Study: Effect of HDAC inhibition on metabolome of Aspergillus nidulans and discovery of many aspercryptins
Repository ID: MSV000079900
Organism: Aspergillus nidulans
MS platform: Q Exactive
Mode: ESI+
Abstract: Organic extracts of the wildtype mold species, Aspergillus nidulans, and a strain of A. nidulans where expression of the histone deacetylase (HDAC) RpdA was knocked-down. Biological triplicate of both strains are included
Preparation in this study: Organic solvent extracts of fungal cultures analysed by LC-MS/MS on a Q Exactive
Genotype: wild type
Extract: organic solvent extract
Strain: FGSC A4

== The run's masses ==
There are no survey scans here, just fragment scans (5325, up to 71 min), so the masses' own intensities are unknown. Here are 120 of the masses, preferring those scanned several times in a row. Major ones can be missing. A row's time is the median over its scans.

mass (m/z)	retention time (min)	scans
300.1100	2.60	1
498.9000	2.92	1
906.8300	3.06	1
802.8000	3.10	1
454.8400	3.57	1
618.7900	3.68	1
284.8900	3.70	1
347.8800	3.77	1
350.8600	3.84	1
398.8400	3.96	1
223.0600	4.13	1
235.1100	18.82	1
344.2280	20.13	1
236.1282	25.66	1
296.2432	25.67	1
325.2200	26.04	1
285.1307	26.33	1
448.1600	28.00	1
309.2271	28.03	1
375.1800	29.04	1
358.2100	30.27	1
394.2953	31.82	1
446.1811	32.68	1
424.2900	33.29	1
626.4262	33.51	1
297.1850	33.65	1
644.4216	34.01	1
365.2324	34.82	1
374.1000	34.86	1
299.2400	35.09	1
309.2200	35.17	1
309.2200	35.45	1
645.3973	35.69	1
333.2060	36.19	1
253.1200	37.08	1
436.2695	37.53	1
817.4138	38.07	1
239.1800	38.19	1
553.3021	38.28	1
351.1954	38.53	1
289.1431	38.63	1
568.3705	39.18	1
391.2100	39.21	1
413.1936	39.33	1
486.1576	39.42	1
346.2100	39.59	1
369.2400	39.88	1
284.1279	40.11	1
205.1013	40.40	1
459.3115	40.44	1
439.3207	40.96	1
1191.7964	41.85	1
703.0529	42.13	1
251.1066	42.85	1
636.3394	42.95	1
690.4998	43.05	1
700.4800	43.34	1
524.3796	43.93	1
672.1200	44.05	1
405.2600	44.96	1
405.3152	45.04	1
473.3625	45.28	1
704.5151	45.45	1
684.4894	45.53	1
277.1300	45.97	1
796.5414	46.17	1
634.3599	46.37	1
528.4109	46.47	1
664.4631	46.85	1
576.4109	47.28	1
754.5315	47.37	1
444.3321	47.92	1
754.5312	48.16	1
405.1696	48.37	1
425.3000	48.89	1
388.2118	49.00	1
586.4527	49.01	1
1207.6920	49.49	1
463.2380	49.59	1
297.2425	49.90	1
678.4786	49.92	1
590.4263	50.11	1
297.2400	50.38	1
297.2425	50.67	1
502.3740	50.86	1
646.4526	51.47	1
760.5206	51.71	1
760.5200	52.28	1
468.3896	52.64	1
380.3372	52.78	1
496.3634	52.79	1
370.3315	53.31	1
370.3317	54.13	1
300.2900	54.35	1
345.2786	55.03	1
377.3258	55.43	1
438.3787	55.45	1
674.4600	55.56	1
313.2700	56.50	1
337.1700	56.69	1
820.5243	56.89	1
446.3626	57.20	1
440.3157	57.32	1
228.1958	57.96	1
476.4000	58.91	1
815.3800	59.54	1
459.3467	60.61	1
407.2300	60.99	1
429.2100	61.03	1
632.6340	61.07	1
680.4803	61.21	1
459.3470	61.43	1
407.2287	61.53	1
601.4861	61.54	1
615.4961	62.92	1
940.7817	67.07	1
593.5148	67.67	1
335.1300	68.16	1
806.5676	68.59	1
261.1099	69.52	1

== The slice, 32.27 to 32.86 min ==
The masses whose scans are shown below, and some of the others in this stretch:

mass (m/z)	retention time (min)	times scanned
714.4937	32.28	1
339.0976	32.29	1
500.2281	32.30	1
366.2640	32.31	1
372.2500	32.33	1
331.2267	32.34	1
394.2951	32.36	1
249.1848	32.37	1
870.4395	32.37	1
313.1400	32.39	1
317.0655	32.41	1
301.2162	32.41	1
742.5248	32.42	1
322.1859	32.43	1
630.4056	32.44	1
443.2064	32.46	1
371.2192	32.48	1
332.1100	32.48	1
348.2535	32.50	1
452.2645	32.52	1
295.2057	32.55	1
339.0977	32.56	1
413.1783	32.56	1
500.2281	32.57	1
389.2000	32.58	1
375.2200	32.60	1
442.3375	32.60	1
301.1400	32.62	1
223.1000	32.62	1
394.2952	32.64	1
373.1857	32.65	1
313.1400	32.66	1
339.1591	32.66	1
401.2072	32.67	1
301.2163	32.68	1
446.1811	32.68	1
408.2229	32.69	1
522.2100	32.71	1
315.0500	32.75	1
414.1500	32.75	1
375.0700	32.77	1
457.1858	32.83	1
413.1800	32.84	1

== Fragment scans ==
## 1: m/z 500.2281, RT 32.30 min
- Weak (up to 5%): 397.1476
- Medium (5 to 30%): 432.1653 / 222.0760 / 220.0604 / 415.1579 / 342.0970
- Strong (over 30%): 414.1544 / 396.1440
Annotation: Mass differences fit C5H8 to 432.1653. Likely formula C27H33NO8 ([M+H]+, ion C27H34NO8+).

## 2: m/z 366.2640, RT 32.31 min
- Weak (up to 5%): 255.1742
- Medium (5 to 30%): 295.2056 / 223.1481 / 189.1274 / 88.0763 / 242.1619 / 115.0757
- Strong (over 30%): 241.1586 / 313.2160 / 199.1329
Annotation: Likely formula C21H32O4 ([M+NH4]+, ion C21H36NO4+). Some main peaks are unassigned, so the spectrum may be mixed.

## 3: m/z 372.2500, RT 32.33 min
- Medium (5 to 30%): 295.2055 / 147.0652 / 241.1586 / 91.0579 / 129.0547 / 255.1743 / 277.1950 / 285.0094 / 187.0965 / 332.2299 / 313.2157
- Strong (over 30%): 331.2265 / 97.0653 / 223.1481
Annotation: Low-mass fragments fit 129.0547 C6H9O3+, 97.0653 C6H9O+. No confident formula. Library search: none.

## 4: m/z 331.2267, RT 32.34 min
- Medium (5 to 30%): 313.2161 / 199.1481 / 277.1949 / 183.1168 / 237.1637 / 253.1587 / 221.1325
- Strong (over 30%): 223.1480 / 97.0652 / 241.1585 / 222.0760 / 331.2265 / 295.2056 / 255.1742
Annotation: Mass differences fit H2O to 313.2161, 2 H2O to 295.2056, 3 H2O to 277.1949. Assigned ions: 295.2056 C21H27O+, 241.1585 C17H21O+, 97.0652 C6H9O+. Ion formula C21H31O3+; adduct and structure open.

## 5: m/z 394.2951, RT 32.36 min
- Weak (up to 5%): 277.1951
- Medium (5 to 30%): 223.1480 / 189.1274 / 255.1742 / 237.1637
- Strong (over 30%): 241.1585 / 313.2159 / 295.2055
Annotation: Likely formula C23H36O4 ([M+NH4]+, ion C23H40NO4+). Some main peaks are unassigned, so the spectrum may be mixed.

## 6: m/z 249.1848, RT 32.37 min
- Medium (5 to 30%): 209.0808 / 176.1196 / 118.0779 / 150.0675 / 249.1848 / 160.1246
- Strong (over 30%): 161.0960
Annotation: Likely formula C16H24O2 ([M+H]+, ion C16H25O2+).

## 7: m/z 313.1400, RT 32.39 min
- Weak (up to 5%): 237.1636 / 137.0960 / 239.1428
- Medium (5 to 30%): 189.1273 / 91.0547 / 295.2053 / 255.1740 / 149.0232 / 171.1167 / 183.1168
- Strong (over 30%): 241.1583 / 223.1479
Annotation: Low-mass fragments fit 171.1167 C13H15+, 91.0547 C7H7+. Commonly read as 91.0547 (benzyl or tropylium), though other structures fit. No confident formula. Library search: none.

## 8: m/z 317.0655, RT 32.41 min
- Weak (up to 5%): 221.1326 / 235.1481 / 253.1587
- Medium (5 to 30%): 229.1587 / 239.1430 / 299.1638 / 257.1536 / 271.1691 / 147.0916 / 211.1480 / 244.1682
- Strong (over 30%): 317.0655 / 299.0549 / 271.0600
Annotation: Mass differences fit H2O to 299.0549, CH2O2 to 271.0600. Tentative formulas, best first: C16H13O7+, score 0.81. The first would be C16H12O7 as [M+H]+. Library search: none.

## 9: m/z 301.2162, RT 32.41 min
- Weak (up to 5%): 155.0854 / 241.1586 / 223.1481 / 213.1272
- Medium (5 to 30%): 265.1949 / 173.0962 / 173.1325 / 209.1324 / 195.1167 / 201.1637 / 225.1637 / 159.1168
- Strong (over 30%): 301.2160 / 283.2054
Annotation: Assigned ions: 283.2054 C20H27O+, 265.1949 C20H25+. Ion formula C20H29O2+; adduct and structure open.

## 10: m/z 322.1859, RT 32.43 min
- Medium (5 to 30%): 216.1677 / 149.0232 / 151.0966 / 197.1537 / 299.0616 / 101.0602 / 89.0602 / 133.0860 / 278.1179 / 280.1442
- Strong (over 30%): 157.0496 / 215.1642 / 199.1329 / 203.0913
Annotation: Likely formula C14H24O7 ([M+NH4]+, ion C14H28NO7+).

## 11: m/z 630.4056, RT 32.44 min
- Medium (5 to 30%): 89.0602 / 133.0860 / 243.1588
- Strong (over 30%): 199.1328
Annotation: Assigned product ions: 243.1588 C13H23O4+, 199.1328 C11H19O3+, 133.0860 C6H13O3+, 89.0602 C4H9O2+. Best ion formula, uncertain: C29H60NO13+.

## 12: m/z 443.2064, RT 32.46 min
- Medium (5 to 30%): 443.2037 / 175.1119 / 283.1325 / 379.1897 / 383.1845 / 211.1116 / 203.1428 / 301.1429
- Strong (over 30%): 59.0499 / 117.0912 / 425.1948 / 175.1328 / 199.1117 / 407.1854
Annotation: Mass differences fit 2 H2O to 407.1854. Low-mass fragments fit 117.0912 C6H13O2+, 59.0499 C3H7O+. No confident formula. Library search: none.

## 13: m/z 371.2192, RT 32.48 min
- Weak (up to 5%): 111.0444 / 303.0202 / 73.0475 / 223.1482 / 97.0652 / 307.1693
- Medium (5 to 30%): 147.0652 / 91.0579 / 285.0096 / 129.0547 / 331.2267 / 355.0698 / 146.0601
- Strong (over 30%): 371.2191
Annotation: Peaks explained: 147.0652 C6H11O4+, 129.0547 C6H9O3+. Likely formula C21H32O4 ([M+Na]+, ion C21H32NaO4+).

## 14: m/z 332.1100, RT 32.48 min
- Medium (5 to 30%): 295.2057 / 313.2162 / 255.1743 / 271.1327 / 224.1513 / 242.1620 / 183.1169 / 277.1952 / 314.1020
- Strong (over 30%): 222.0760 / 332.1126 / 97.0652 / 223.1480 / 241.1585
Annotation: Low-mass fragments fit 97.0652 C6H9O+. No confident formula. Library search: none.

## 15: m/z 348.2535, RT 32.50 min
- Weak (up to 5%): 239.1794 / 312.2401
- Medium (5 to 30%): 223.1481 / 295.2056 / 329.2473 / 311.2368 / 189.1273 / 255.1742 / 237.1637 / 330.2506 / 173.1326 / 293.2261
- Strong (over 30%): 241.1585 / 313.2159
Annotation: Likely formula C21H30O3 ([M+NH4]+, ion C21H34NO3+). Some main peaks are unassigned, so the spectrum may be mixed.

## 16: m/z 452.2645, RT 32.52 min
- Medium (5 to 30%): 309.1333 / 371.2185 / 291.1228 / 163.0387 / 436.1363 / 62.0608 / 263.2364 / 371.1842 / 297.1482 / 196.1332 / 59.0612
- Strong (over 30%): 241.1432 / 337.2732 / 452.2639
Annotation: Low-mass fragments fit 62.0608 C2H8NO+, 59.0612 C2H7N2+. No confident formula. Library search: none.

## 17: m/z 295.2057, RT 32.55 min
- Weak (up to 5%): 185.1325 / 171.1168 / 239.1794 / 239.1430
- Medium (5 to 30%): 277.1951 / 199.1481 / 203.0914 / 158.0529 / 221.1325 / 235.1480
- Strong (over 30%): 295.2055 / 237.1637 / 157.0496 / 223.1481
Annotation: Mass differences fit H2O to 277.1951. Best ion formula, uncertain: C21H27O+.
Candidates for C21H26O [M+H]+, with the chance of each: CC1CC=C2C3=C(CCC21C)C1(C)CCC(=O)C=C1C1CC31 (18%) | CC1CC=C2C3=C(CCC21)C1(C)CCC(=O)C=C1C1(CC1)C3 (7%) | none of these (75%)

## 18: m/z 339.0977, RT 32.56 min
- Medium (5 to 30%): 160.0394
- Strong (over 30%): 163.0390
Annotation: Peaks explained: 163.0390 C9H7O3+, 160.0394 C9H6NO2+. Likely formula C18H14N2O5 ([M+H]+, ion C18H15N2O5+).
Candidates for C18H14N2O5 [M+H]+, with the chance of each: COC(=O)c1ccccc1C(=O)NCN1C(=O)c2ccccc2C1=O (in silico) (11%) | none of these (89%)

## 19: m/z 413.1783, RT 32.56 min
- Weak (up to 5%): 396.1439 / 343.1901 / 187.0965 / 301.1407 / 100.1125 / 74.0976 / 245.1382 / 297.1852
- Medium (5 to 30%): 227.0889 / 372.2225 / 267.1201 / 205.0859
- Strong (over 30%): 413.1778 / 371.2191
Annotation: Mass differences fit C6H10O4 to 267.1201. Low-mass fragments fit 100.1125 C6H14N+. No confident formula. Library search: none.

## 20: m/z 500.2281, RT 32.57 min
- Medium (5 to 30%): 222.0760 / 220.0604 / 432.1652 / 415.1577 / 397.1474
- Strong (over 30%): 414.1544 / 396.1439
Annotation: Peaks explained: 414.1544 C22H24NO7+, 396.1439 C22H22NO6+, 222.0760 C11H12NO4+, 220.0604 C11H10NO4+. Likely formula C27H33NO8 ([M+H]+, ion C27H34NO8+).

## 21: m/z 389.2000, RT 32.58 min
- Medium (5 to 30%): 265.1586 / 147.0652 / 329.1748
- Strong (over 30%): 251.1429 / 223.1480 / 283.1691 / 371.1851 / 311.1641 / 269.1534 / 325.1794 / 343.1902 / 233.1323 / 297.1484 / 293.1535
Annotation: No confident formula. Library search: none.

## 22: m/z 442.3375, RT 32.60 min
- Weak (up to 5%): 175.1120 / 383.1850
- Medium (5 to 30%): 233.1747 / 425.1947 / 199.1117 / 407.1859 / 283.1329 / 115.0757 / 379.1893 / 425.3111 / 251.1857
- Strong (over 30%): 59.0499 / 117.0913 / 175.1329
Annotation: Fragments: 233.1747 C12H25O4+, 199.1117 C14H15O+, 175.1329 C9H19O3+, 117.0913 C6H13O2+, 115.0757 C6H11O2+, 59.0499 C3H7O+. [M+NH4]+ of C21H44O8, probably PPG (7), CC(O)COC(C)COC(C)COC(C)COC(C)COC(C)COC(C)CO. Likely class: Organooxygen compounds.
Candidates for C21H44O8 [M+NH4]+, with the chance of each: PPG (7), CC(O)COC(C)COC(C)COC(C)COC(C)COC(C)COC(C)CO (83%) | CC(O)COCC(C)OCC(C)OCC(C)OCC(C)OCC(C)OCC(C)O (3%) | none of these (14%)

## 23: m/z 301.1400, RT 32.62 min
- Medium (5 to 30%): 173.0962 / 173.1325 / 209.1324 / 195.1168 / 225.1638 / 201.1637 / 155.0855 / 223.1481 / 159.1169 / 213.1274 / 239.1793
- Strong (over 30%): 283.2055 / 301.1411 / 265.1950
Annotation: Low-mass fragments fit 173.1325 C13H17+, 159.1169 C12H15+. No confident formula. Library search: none.

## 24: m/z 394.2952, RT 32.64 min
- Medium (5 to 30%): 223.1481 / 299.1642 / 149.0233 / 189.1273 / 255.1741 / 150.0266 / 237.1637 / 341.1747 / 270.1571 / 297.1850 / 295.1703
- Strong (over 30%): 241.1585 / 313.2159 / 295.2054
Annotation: Likely formula C23H36O4 ([M+NH4]+, ion C23H40NO4+). Some main peaks are unassigned, so the spectrum may be mixed.

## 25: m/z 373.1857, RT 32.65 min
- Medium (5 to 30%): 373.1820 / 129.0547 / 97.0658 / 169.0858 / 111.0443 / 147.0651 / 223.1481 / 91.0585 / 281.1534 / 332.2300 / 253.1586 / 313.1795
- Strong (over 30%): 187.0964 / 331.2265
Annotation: Assigned product ions: 187.0964 C9H15O4+, 169.0858 C9H13O3+, 147.0651 C6H11O4+, 129.0547 C6H9O3+, 111.0443 C6H7O2+, 97.0658 C6H9O+. Best ion formula, uncertain: C18H29O8+.

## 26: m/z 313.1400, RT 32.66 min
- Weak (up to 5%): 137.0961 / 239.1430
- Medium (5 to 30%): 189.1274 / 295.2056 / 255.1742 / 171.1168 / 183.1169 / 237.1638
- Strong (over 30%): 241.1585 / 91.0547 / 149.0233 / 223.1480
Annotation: Low-mass fragments fit 171.1168 C13H15+, 91.0547 C7H7+. Commonly read as 91.0547 (benzyl or tropylium), though other structures fit. No confident formula. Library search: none.

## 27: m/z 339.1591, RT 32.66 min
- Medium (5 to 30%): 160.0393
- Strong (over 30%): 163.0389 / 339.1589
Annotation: Best ion formula, uncertain: C21H23O4+.

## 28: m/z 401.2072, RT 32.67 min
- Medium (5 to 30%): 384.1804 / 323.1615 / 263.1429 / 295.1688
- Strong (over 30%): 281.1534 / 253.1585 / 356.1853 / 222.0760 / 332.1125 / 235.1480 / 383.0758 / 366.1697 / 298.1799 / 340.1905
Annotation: Mass differences fit C6H6 to 323.1615. Fragment formulas: 356.1853 C21H26NO4+, 281.1534 C19H21O2+, 253.1585 C18H21O+. Best ion formula, uncertain: C22H29N2O5+.

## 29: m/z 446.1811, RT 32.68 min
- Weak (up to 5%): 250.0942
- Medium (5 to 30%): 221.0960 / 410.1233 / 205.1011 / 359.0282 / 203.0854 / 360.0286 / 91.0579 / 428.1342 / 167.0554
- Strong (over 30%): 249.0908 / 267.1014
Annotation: Likely formula C23H24O8 ([M+NH4]+, ion C23H28NO8+).

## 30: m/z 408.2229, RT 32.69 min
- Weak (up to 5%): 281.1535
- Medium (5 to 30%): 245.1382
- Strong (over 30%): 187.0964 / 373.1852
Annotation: Assigned ions: 245.1382 C12H21O5+, 187.0964 C9H15O4+. Likely formula C18H30O9 ([M+NH4]+, ion C18H34NO9+).
Candidates for C18H30O9 [M+NH4]+, with the chance of each: CC(COC(=O)CCCCC(=O)O)OCC(C)OC(=O)CCCCC(=O)O (19%) | CC(COCC(C)OC(=O)CCCCC(=O)O)OC(=O)CCCCC(=O)O (in silico) (8%) | none of these (73%)

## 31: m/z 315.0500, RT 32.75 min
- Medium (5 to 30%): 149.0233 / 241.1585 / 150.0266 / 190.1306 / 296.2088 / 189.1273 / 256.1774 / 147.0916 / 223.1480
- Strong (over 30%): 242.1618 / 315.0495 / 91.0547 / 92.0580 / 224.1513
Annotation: Low-mass fragments fit 91.0547 C7H7+. Commonly read as 91.0547 (benzyl or tropylium), though other structures fit. No confident formula. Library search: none.

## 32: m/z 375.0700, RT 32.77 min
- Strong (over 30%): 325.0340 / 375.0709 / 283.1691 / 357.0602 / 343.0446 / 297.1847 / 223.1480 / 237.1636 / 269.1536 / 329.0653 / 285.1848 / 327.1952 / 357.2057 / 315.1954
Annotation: Mass differences fit H2O to 357.0602, CH4O to 343.0446, CH2O2 to 329.0653. Ion formula C18H15O9+; adduct and structure open. A better scan would help confirm this. Some main peaks are unassigned, so the spectrum may be mixed.

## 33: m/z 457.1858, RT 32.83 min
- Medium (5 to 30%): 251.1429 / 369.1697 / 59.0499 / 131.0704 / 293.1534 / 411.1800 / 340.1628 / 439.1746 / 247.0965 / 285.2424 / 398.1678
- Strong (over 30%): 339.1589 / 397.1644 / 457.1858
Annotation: Ion formula C25H29O8+; adduct and structure open.

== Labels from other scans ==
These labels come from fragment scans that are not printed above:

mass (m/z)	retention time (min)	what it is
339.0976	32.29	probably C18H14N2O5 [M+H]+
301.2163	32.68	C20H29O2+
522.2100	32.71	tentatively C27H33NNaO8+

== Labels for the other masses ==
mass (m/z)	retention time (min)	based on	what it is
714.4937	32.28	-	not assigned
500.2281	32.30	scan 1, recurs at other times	probably C27H33NO8 [M+H]+ (perhaps background, or a peak's tail)
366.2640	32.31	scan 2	probably C21H32O4 [M+NH4]+ (the spectrum may be mixed)
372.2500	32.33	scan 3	not assigned
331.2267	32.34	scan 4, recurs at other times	C21H31O3+ (perhaps background, or a peak's tail)
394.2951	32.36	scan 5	probably C23H36O4 [M+NH4]+ (the spectrum may be mixed)
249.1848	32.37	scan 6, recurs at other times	probably C16H24O2 [M+H]+ (perhaps background, or a peak's tail)
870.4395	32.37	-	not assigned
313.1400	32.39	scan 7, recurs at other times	not assigned (perhaps background, or a peak's tail)
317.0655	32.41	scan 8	not assigned
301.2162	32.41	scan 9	C20H29O2+
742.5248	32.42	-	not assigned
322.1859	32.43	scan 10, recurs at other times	probably C14H24O7 [M+NH4]+ (perhaps background, or a peak's tail)
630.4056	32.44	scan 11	tentatively C29H60NO13+
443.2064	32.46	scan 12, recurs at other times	not assigned (perhaps background, or a peak's tail)
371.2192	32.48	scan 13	probably C21H32O4 [M+Na]+
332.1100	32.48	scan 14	not assigned
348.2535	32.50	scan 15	probably C21H30O3 [M+NH4]+ (the spectrum may be mixed)
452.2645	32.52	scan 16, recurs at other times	not assigned (perhaps background, or a peak's tail)
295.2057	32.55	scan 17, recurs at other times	tentatively C21H27O+ (perhaps background, or a peak's tail)
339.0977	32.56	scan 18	probably C18H14N2O5 [M+H]+
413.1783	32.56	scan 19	not assigned
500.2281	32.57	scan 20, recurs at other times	probably C27H33NO8 [M+H]+ (perhaps background, or a peak's tail)
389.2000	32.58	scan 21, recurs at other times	not assigned (perhaps background, or a peak's tail)
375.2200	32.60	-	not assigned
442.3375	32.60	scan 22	likely PPG (7), C21H44O8 [M+NH4]+, usually a lab contaminant
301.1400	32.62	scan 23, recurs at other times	not assigned (perhaps background, or a peak's tail)
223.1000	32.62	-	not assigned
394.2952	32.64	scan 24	probably C23H36O4 [M+NH4]+ (the spectrum may be mixed)
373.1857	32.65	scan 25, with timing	probably [M+H-H2O]+ of the molecule that gives 408.2229 (C18H30O9)
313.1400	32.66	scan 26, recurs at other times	not assigned (perhaps background, or a peak's tail)
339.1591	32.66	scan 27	tentatively C21H23O4+
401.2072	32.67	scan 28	tentatively C22H29N2O5+
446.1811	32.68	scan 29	probably C23H24O8 [M+NH4]+
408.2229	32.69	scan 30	probably C18H30O9 [M+NH4]+
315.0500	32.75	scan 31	not assigned
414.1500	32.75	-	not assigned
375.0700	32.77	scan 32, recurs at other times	probably C18H15O9+ (the spectrum may be mixed) (perhaps background, or a peak's tail)
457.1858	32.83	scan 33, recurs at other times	C25H29O8+ (perhaps background, or a peak's tail)
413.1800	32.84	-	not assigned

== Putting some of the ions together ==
- At 32.69 min, 2 masses probably come from one molecule, C18H30O9: 408.2229 [M+NH4]+ and 373.1857 [M+H-H2O]+.